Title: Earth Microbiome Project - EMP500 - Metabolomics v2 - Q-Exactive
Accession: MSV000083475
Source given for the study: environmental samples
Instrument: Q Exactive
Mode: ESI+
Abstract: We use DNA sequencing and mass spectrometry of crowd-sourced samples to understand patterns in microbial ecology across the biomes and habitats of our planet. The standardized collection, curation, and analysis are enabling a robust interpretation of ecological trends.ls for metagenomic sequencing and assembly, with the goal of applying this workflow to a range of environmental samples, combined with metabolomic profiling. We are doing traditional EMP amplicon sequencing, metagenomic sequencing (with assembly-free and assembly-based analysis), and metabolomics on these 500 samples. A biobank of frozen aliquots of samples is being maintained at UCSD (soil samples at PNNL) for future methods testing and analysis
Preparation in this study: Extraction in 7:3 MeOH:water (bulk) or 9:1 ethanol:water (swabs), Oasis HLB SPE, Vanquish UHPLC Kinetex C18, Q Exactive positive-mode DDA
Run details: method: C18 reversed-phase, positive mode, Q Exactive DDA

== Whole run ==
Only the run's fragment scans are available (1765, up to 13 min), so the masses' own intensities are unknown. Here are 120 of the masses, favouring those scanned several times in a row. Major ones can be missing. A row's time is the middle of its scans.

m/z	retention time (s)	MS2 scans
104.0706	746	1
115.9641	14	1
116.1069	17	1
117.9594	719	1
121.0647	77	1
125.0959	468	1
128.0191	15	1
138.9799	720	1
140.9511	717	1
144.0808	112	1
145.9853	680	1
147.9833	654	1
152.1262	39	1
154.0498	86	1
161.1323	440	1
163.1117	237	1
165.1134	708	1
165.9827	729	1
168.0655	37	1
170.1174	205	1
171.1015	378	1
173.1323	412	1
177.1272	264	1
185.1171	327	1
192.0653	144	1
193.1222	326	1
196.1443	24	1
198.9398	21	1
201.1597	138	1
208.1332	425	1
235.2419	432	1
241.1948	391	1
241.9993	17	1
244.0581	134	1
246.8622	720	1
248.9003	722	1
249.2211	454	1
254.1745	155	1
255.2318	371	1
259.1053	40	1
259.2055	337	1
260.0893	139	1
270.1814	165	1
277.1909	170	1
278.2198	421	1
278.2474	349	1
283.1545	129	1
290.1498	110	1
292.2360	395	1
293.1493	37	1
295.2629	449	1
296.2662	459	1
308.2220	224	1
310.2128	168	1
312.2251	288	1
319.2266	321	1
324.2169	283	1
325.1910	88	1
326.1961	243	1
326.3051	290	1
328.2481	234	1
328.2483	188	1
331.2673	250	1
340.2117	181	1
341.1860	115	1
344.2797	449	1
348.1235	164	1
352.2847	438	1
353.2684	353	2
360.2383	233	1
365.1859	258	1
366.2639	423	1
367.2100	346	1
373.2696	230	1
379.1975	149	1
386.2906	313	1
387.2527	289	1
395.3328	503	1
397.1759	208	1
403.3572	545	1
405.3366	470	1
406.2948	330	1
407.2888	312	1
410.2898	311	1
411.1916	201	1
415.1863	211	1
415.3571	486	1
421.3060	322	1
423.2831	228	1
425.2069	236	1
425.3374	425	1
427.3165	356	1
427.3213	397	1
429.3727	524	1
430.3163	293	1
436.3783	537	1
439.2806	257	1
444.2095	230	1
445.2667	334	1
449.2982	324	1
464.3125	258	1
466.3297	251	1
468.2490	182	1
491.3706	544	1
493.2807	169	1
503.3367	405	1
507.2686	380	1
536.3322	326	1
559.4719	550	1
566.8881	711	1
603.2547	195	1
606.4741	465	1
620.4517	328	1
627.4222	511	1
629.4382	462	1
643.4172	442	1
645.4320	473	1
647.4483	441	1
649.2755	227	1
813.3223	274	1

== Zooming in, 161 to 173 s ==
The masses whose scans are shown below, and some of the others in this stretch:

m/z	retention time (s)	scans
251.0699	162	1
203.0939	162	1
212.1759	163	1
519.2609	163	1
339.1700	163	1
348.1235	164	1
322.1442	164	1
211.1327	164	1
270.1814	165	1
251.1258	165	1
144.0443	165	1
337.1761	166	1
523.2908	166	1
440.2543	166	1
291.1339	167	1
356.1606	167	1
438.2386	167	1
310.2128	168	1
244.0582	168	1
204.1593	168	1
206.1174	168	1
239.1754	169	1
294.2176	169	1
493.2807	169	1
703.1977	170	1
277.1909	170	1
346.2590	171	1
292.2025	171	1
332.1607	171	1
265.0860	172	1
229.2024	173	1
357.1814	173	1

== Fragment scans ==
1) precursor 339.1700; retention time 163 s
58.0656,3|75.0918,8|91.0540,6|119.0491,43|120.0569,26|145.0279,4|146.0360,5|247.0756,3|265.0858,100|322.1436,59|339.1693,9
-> Likely formula C20H22N2O3 ([M+H]+, ion C20H23N2O3+).
Fragment ions:
  339.1693 = C20H23N2O3+ precursor
  322.1436 = C20H20NO3+ loss of NH3
  265.0858 = C17H13O3+ loss of C3H10N2
  145.0279 = C9H5O2+ loss of C11H18N2O
  120.0569 = C8H8O+•
  119.0491 = C8H7O+
  91.0540 = C7H7+
  75.0918 = C3H11N2+

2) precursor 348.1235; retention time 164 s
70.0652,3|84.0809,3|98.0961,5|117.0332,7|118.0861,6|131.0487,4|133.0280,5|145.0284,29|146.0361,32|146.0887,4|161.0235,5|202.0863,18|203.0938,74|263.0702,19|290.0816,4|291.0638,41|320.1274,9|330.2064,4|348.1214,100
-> Precursor loses CO to 320.1274. Small ions: 131.0487 C9H7O+, 118.0861 C5H12NO2+, 98.0961 C6H12N+.

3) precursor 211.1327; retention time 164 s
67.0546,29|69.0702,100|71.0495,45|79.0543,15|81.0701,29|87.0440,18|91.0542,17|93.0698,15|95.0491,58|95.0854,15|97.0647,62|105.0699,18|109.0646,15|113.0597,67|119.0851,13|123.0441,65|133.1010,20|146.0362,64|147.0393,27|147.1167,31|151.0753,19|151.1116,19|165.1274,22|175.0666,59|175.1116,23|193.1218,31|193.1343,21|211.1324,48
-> The ion is C12H19O3+.
Fragment ions:
  211.1324 = C12H19O3+ precursor
  193.1218 = C12H17O2+ loss of H2O
  175.1116 = C12H15O+ loss of 2 H2O
  165.1274 = C11H17O+ loss of CH2O2
  151.1116 = C10H15O+ loss of C2H4O2
  151.0753 = C9H11O2+ loss of C3H8O
  147.1167 = C11H15+ loss of CH2O2 + H2O
  123.0441 = C7H7O2+ loss of C5H12O
  119.0851 = C9H11+ loss of C3H8O3
  113.0597 = C6H9O2+ loss of C6H10O
  109.0646 = C7H9O+ loss of C5H10O2
  105.0699 = C8H9+ loss of C4H10O3
  97.0647 = C6H9O+ loss of C6H10O2
  95.0854 = C7H11+ loss of C5H8O3
  95.0491 = C6H7O+ loss of C6H12O2
  93.0698 = C7H9+ loss of C5H10O3
  91.0542 = C7H7+ loss of C5H12O3
  87.0440 = C4H7O2+ loss of C8H12O
  81.0701 = C6H9+ loss of C6H10O3
  79.0543 = C6H7+ loss of C6H12O3
  71.0495 = C4H7O+ loss of C8H12O2
  69.0702 = C5H9+ loss of C7H10O3
  67.0546 = C5H7+ loss of C7H12O3

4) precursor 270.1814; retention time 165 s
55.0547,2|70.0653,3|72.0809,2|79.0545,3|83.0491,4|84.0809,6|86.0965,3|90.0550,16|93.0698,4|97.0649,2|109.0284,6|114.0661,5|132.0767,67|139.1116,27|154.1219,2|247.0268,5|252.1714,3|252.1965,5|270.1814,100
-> Likely formula C13H23N3O3 ([M+H]+, ion C13H24N3O3+). Class: Carboxylic acids and derivatives.
Fragment ions:
  270.1814 = C13H24N3O3+ precursor
  139.1116 = C9H15O+ loss of C4H9N3O2
  132.0767 = C4H10N3O2+ loss of C9H14O
  114.0661 = C4H8N3O+ loss of C9H16O2
  109.0284 = C6H5O2+ loss of C7H19N3O
  93.0698 = C7H9+ loss of C6H15N3O3
  90.0550 = C3H8NO2+ loss of C10H16N2O
  86.0965 = C5H12N+ loss of C8H12N2O3
  84.0809 = C5H10N+ loss of C8H14N2O3
  83.0491 = C5H7O+ loss of C8H17N3O2
  79.0545 = C6H7+ loss of C7H17N3O3
  70.0653 = C4H8N+

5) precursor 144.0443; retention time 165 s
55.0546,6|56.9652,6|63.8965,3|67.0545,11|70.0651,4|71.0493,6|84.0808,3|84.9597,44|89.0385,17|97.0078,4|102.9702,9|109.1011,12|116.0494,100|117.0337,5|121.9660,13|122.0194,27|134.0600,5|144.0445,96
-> The ion is C9H6NO+.
Fragment ions:
  144.0445 = C9H6NO+ precursor
  117.0337 = C8H5O+ loss of HCN
  116.0494 = C8H6N+ loss of CO
  89.0385 = C7H5+ loss of C2HNO

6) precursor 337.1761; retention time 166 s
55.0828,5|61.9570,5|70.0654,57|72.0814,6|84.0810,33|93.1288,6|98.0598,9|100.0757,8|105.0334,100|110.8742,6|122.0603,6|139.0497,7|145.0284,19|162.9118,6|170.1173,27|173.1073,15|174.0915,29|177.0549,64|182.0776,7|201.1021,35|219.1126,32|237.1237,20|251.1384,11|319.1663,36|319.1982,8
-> Best formula C17H24N2O5 as [M+H]+; not identified further.
Fragment ions:
  251.1384 = C13H19N2O3+ loss of C4H6O2
  237.1237 = C12H17N2O3+ loss of C5H8O2
  219.1126 = C12H15N2O2+ loss of C5H10O3
  201.1021 = C12H13N2O+ loss of C5H12O4
  177.0549 = C10H9O3+ loss of C7H16N2O2
  174.0915 = C11H12NO+ loss of C6H13NO4
  173.1073 = C11H13N2+ loss of C6H12O5
  170.1173 = C9H16NO2+ loss of C8H9NO3
  145.0284 = C9H5O2+ loss of C8H20N2O3
  139.0497 = C6H7N2O2+ loss of C11H18O3
  122.0603 = C7H8NO+
  105.0334 = C7H5O+
  100.0757 = C5H10NO+
  98.0598 = C5H8NO+
  84.0810 = C5H10N+
  72.0814 = C4H10N+
  70.0654 = C4H8N+

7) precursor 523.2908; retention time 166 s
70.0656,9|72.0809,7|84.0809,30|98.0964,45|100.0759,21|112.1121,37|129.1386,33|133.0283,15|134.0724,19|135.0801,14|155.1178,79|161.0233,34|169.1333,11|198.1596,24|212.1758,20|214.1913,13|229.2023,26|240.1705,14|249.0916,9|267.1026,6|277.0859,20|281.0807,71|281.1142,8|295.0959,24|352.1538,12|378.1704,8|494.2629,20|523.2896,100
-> Likely formula C29H38N4O5 ([M+H]+, ion C29H39N4O5+).
Fragment ions:
  523.2896 = C29H39N4O5+ precursor
  378.1704 = C23H24NO4+ loss of C6H15N3O
  352.1538 = C21H22NO4+ loss of C8H17N3O
  295.0959 = C18H15O4+
  281.0807 = C17H13O4+
  277.0859 = C18H13O3+
  249.0916 = C17H13O2+
  240.1705 = C12H22N3O2+
  229.2023 = C11H25N4O+
  214.1913 = C11H24N3O+
  212.1758 = C11H22N3O+
  198.1596 = C10H20N3O+
  169.1333 = C9H17N2O+
  161.0233 = C9H5O3+
  155.1178 = C8H15N2O+
  135.0801 = C9H11O+
  134.0724 = C9H10O+•
  133.0283 = C8H5O2+
  129.1386 = C7H17N2+
  112.1121 = C7H14N+
  100.0759 = C5H10NO+
  98.0964 = C6H12N+
  84.0809 = C5H10N+
  72.0809 = C4H10N+
  70.0656 = C4H8N+
Possible structures for C29H38N4O5 [M+H]+ (probability):
  0.11 Ephedradine B, COc1cc(C2Oc3ccc4cc3C2C(=O)N2CCCCNCCCNC4CC(O)=NCCC2)ccc1O
  0.06 COc1cc2cc3c1OC(c1ccc(O)cc1)C3C(=O)N1CCCCNCCCNC2CC(=O)NCCC1
  0.05 COc1ccc(C2Oc3c(O)cc4cc3C2C(=O)N2CCCCNCCCNC4CC(=O)NCCC2)cc1 (in silico)
  0.78 none of these

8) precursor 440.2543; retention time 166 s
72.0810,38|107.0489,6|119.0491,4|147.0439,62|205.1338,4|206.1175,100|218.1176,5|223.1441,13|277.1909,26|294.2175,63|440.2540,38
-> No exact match. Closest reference: Dicoumaroyl Spermidine, O=C(C=Cc1ccc(O)cc1)NCCCCNCCCNC(=O)C=Cc1ccc(O)cc1 ([M+H]+ 438.2387), shifted by +2.0157 (+H2). Ion C25H34N3O4+, neutral C25H33N3O4. The link is tentative.
Fragment ions:
  440.2540 = C25H34N3O4+ precursor
  294.2175 = C16H28N3O2+ loss of C9H6O2
  277.1909 = C16H25N2O2+ loss of C9H9NO2
  223.1441 = C12H19N2O2+
  206.1175 = C12H16NO2+
  205.1338 = C12H17N2O+
  147.0439 = C9H7O2+
  119.0491 = C8H7O+
  72.0810 = C4H10N+

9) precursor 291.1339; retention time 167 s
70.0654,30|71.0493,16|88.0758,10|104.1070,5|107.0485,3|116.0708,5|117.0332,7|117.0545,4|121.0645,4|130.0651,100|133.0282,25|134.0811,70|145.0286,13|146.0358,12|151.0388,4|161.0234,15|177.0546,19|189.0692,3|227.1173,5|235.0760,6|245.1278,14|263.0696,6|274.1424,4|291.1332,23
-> Likely formula C15H18N2O4 ([M+H]+, ion C15H19N2O4+).
Fragment ions:
  291.1332 = C15H19N2O4+ precursor
  245.1278 = C14H17N2O2+ loss of CH2O2
  227.1173 = C14H15N2O+ loss of CH2O2 + H2O
  177.0546 = C10H9O3+ loss of C5H10N2O
  161.0234 = C9H5O3+ loss of C6H14N2O
  146.0358 = C9H6O2+•
  145.0286 = C9H5O2+ loss of C6H14N2O2
  134.0811 = C5H12NO3+ loss of C10H7NO
  133.0282 = C8H5O2+ loss of C7H14N2O2
  130.0651 = C9H8N+ loss of C6H11NO4
  121.0645 = C8H9O+ loss of C7H10N2O3
  117.0332 = C8H5O+ loss of C7H14N2O3
  116.0708 = C5H10NO2+ loss of C10H9NO2
  104.1070 = C5H14NO+ loss of C10H5NO3
  88.0758 = C4H10NO+
  71.0493 = C4H7O+
  70.0654 = C4H8N+
Possible structures for C15H18N2O4 [M+H]+ (probability):
  0.09 O=C(Cc1c[nH]c2ccccc12)NC(CCCO)C(=O)O (in silico)
  0.05 O=C(Cc1c[nH]c2ccccc12)NCCCC(O)C(=O)O (in silico)
  0.86 none of these

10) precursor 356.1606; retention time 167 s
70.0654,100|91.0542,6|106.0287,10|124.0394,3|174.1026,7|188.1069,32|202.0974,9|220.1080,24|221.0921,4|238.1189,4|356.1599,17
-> Likely formula C19H21N3O4 ([M+H]+, ion C19H22N3O4+).
Fragment ions:
  356.1599 = C19H22N3O4+ precursor
  238.1189 = C11H16N3O3+ loss of C8H6O
  221.0921 = C11H13N2O3+ loss of C8H9NO
  220.1080 = C11H14N3O2+ loss of C8H8O2
  202.0974 = C11H12N3O+ loss of C8H10O3
  188.1069 = C12H14NO+ loss of C7H8N2O3
  174.1026 = C10H12N3+ loss of C9H10O4
  106.0287 = C6H4NO+
  91.0542 = C7H7+
  70.0654 = C4H8N+

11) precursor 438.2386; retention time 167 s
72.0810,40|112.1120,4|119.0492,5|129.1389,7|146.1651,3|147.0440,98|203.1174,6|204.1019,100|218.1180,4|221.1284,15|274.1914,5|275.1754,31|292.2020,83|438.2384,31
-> Level 3: C25H31N3O4 | [M+H]+ | Dicoumaroyl Spermidine or isomer | O=C(C=Cc1ccc(O)cc1)NCCCCNCCCNC(=O)C=Cc1ccc(O)cc1. (Benzenoids / Benzene and substituted derivatives).
Fragment ions:
  438.2384 = C25H32N3O4+ precursor
  292.2020 = C16H26N3O2+ loss of C9H6O2
  275.1754 = C16H23N2O2+ loss of C9H9NO2
  274.1914 = C16H24N3O+ loss of C9H8O3
  221.1284 = C12H17N2O2+
  204.1019 = C12H14NO2+
  203.1174 = C12H15N2O+
  147.0440 = C9H7O2+
  146.1651 = C7H20N3+
  129.1389 = C7H17N2+
  119.0492 = C8H7O+
  72.0810 = C4H10N+

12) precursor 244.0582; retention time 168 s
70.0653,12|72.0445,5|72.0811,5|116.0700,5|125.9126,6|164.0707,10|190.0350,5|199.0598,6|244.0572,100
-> Likely formula C11H11NO4 ([M+Na]+, ion C11H11NNaO4+). This ion alone may not settle the call.
Fragment ions:
  244.0572 = C11H11NNaO4+ precursor
  199.0598 = C10H10NNaO2+•
  164.0707 = C9H10NO2+ loss of C2HNaO2
  72.0445 = C3H6NO+ loss of C8H5NaO3
  70.0653 = C4H8N+ loss of C7H3NaO4

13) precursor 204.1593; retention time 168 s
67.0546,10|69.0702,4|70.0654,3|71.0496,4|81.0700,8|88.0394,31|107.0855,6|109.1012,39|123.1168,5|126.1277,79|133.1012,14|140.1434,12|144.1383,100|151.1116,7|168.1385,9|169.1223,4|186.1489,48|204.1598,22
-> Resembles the [M+H]+ spectrum of 2-amino-3-hydroxynonanoic acid (CCCCCCC(O)C(N)C(=O)O, m/z 190.1438); the precursor differs by +CH2. That gives C10H21NO3 ([M+H]+). Reads as one more CH2 (methylated form or homolog). The scaffold is a hypothesis.
Fragment ions:
  204.1598 = C10H22NO3+ precursor
  186.1489 = C10H20NO2+ loss of H2O
  169.1223 = C10H17O2+ loss of H2O + NH3
  168.1385 = C10H18NO+ loss of 2 H2O
  151.1116 = C10H15O+ loss of 2 H2O + NH3
  144.1383 = C8H18NO+ loss of C2H4O2
  140.1434 = C9H18N+ loss of CH2O2 + H2O
  126.1277 = C8H16N+ loss of C2H6O3
  123.1168 = C9H15+
  109.1012 = C8H13+
  107.0855 = C8H11+
  88.0394 = C3H6NO2+ loss of C7H16O
  81.0700 = C6H9+
  71.0496 = C4H7O+ loss of C6H15NO2
  70.0654 = C4H8N+ loss of C6H14O3
  69.0702 = C5H9+ loss of C5H13NO3
  67.0546 = C5H7+

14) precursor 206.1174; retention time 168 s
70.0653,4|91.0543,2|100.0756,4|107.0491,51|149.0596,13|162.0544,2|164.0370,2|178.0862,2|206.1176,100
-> The ion is C12H16NO2+.
Fragment ions:
  206.1176 = C12H16NO2+ precursor
  149.0596 = C9H9O2+ loss of C3H7N
  107.0491 = C7H7O+ loss of C5H9NO
  100.0756 = C5H10NO+ loss of C7H6O
  70.0653 = C4H8N+ loss of C8H8O2

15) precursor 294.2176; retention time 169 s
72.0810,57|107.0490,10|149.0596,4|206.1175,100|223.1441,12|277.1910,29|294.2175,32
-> The ion is C16H28N3O2+. Class: Phenols.
Fragment ions:
  294.2175 = C16H28N3O2+ precursor
  277.1910 = C16H25N2O2+ loss of NH3
  223.1441 = C12H19N2O2+ loss of C4H9N
  206.1175 = C12H16NO2+ loss of C4H12N2
  149.0596 = C9H9O2+ loss of C7H19N3
  107.0490 = C7H7O+ loss of C9H21N3O
  72.0810 = C4H10N+

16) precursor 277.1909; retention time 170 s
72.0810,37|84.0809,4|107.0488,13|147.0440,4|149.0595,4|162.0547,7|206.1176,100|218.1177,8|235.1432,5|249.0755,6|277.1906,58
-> Best ion formula, uncertain: C16H25N2O2+.
Fragment ions:
  277.1906 = C16H25N2O2+ precursor
  235.1432 = C13H19N2O2+ loss of C3H6
  218.1177 = C13H16NO2+ loss of C3H9N
  206.1176 = C12H16NO2+ loss of C4H9N
  162.0547 = C9H8NO2+ loss of C7H17N
  149.0595 = C9H9O2+ loss of C7H16N2
  107.0488 = C7H7O+ loss of C9H18N2O
  84.0809 = C5H10N+ loss of C11H15NO2
  72.0810 = C4H10N+

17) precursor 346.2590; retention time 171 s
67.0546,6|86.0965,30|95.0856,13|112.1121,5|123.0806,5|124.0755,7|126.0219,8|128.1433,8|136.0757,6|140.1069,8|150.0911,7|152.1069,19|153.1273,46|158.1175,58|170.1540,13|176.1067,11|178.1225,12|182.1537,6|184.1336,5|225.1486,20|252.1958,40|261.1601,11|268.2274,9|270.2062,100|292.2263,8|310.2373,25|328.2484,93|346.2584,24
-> Likely formula C18H35NO5 ([M+H]+, ion C18H36NO5+).
Fragment ions:
  346.2584 = C18H36NO5+ precursor
  328.2484 = C18H34NO4+ loss of H2O
  310.2373 = C18H32NO3+ loss of 2 H2O
  292.2263 = C18H30NO2+ loss of 3 H2O
  270.2062 = C15H28NO3+ loss of C3H8O2
  268.2274 = C16H30NO2+ loss of C2H6O3
  252.1958 = C15H26NO2+
  184.1336 = C10H18NO2+ loss of C8H18O3
  182.1537 = C11H20NO+ loss of C7H16O4
  178.1225 = C11H16NO+
  176.1067 = C11H14NO+
  170.1540 = C10H20NO+ loss of C8H16O4
  158.1175 = C8H16NO2+ loss of C10H20O3
  153.1273 = C10H17O+ loss of C8H19NO4
  152.1069 = C9H14NO+
  150.0911 = C9H12NO+
  140.1069 = C8H14NO+
  136.0757 = C8H10NO+
  128.1433 = C8H18N+
  124.0755 = C7H10NO+
  123.0806 = C8H11O+
  112.1121 = C7H14N+
  95.0856 = C7H11+
  86.0965 = C5H12N+
  67.0546 = C5H7+
Possible structures for C18H35NO5 [M+H]+ (probability):
  0.06 CC1CCCC(C)(O)CCCN(C)C(C)C(O)C(C)(O)COC1=O
  0.03 CC1CNC(C)C(O)C(C)(O)COC(=O)C(C)CCCC(C)(O)C1
  0.03 CCC1OC(=O)C(C)CCCC(C)(O)CCCNC(C)C(O)C1O
  0.88 none of these

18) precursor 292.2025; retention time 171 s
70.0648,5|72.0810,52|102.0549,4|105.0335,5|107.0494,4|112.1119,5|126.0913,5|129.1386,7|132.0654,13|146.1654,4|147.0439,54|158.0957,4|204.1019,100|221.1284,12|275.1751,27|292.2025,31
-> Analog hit: a known compound | NCCCCNCCCNC(=O)C=Cc1ccccc1 | [M+H]+ | delta +15.9949 | +O. That gives C16H25N3O2 ([M+H]+). Most simply an extra oxygen (hydroxylated or oxidized form), position undetermined. The link is tentative.
Fragment ions:
  292.2025 = C16H26N3O2+ precursor
  275.1751 = C16H23N2O2+ loss of NH3
  221.1284 = C12H17N2O2+ loss of C4H9N
  204.1019 = C12H14NO2+ loss of C4H12N2
  147.0439 = C9H7O2+ loss of C7H19N3
  112.1119 = C7H14N+ loss of C9H12N2O2
  72.0810 = C4H10N+

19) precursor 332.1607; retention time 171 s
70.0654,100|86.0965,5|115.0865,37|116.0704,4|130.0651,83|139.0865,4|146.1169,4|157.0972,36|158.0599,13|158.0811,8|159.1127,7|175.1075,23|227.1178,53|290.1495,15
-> Formula only (level 4): C17H21N3O4, [M+H]+.
Fragment ions:
  290.1495 = C15H20N3O3+ loss of C2H2O
  227.1178 = C14H15N2O+ loss of C3H7NO3
  175.1075 = C7H15N2O3+ loss of C10H7NO
  159.1127 = C7H15N2O2+ loss of C10H7NO2
  158.0811 = C7H12NO3+ loss of C10H10N2O
  158.0599 = C10H8NO+ loss of C7H14N2O3
  157.0972 = C7H13N2O2+ loss of C10H9NO2
  130.0651 = C9H8N+
  116.0704 = C5H10NO2+
  115.0865 = C5H11N2O+
  86.0965 = C5H12N+
  70.0654 = C4H8N+

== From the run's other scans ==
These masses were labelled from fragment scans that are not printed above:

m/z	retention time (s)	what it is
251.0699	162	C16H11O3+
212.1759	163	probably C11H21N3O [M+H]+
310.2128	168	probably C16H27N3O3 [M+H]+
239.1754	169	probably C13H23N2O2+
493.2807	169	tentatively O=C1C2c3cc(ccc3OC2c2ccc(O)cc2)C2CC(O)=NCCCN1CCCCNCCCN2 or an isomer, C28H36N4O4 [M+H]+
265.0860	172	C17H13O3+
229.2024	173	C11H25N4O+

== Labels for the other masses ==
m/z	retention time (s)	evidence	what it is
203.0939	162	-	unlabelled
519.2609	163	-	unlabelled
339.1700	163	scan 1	probably C20H22N2O3 [M+H]+
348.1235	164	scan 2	unlabelled
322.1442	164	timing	probably [M+H-NH3]+ of the molecule that gives 339.1700 (C20H22N2O3)
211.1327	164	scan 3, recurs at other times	C12H19O3+ (perhaps background, or a peak's tail)
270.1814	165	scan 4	probably C13H23N3O3 [M+H]+
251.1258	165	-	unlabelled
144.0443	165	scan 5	C9H6NO+
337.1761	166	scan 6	probably C17H24N2O5 [M+H]+
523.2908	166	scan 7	probably C29H38N4O5 [M+H]+
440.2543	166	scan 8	probably C25H33N3O4 [M+H]+
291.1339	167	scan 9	probably C15H18N2O4 [M+H]+
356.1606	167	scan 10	probably C19H21N3O4 [M+H]+
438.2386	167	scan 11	tentatively Dicoumaroyl Spermidine or an isomer, C25H31N3O4 [M+H]+
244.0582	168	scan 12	probably C11H11NO4 [M+Na]+
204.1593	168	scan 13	probably C10H21NO3 [M+H]+
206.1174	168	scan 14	C12H16NO2+
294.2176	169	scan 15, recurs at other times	C16H28N3O2+ (perhaps background, or a peak's tail)
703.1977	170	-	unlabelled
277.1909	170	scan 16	tentatively C16H25N2O2+
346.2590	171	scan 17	probably C18H35NO5 [M+H]+
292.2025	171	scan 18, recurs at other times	probably C16H25N3O2 [M+H]+ (perhaps background, or a peak's tail)
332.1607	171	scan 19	probably C17H21N3O4 [M+H]+
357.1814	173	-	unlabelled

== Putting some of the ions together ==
- At 163 s, 2 masses probably come from one molecule, C20H22N2O3: 339.1700 [M+H]+ and 322.1442 [M+H-NH3]+.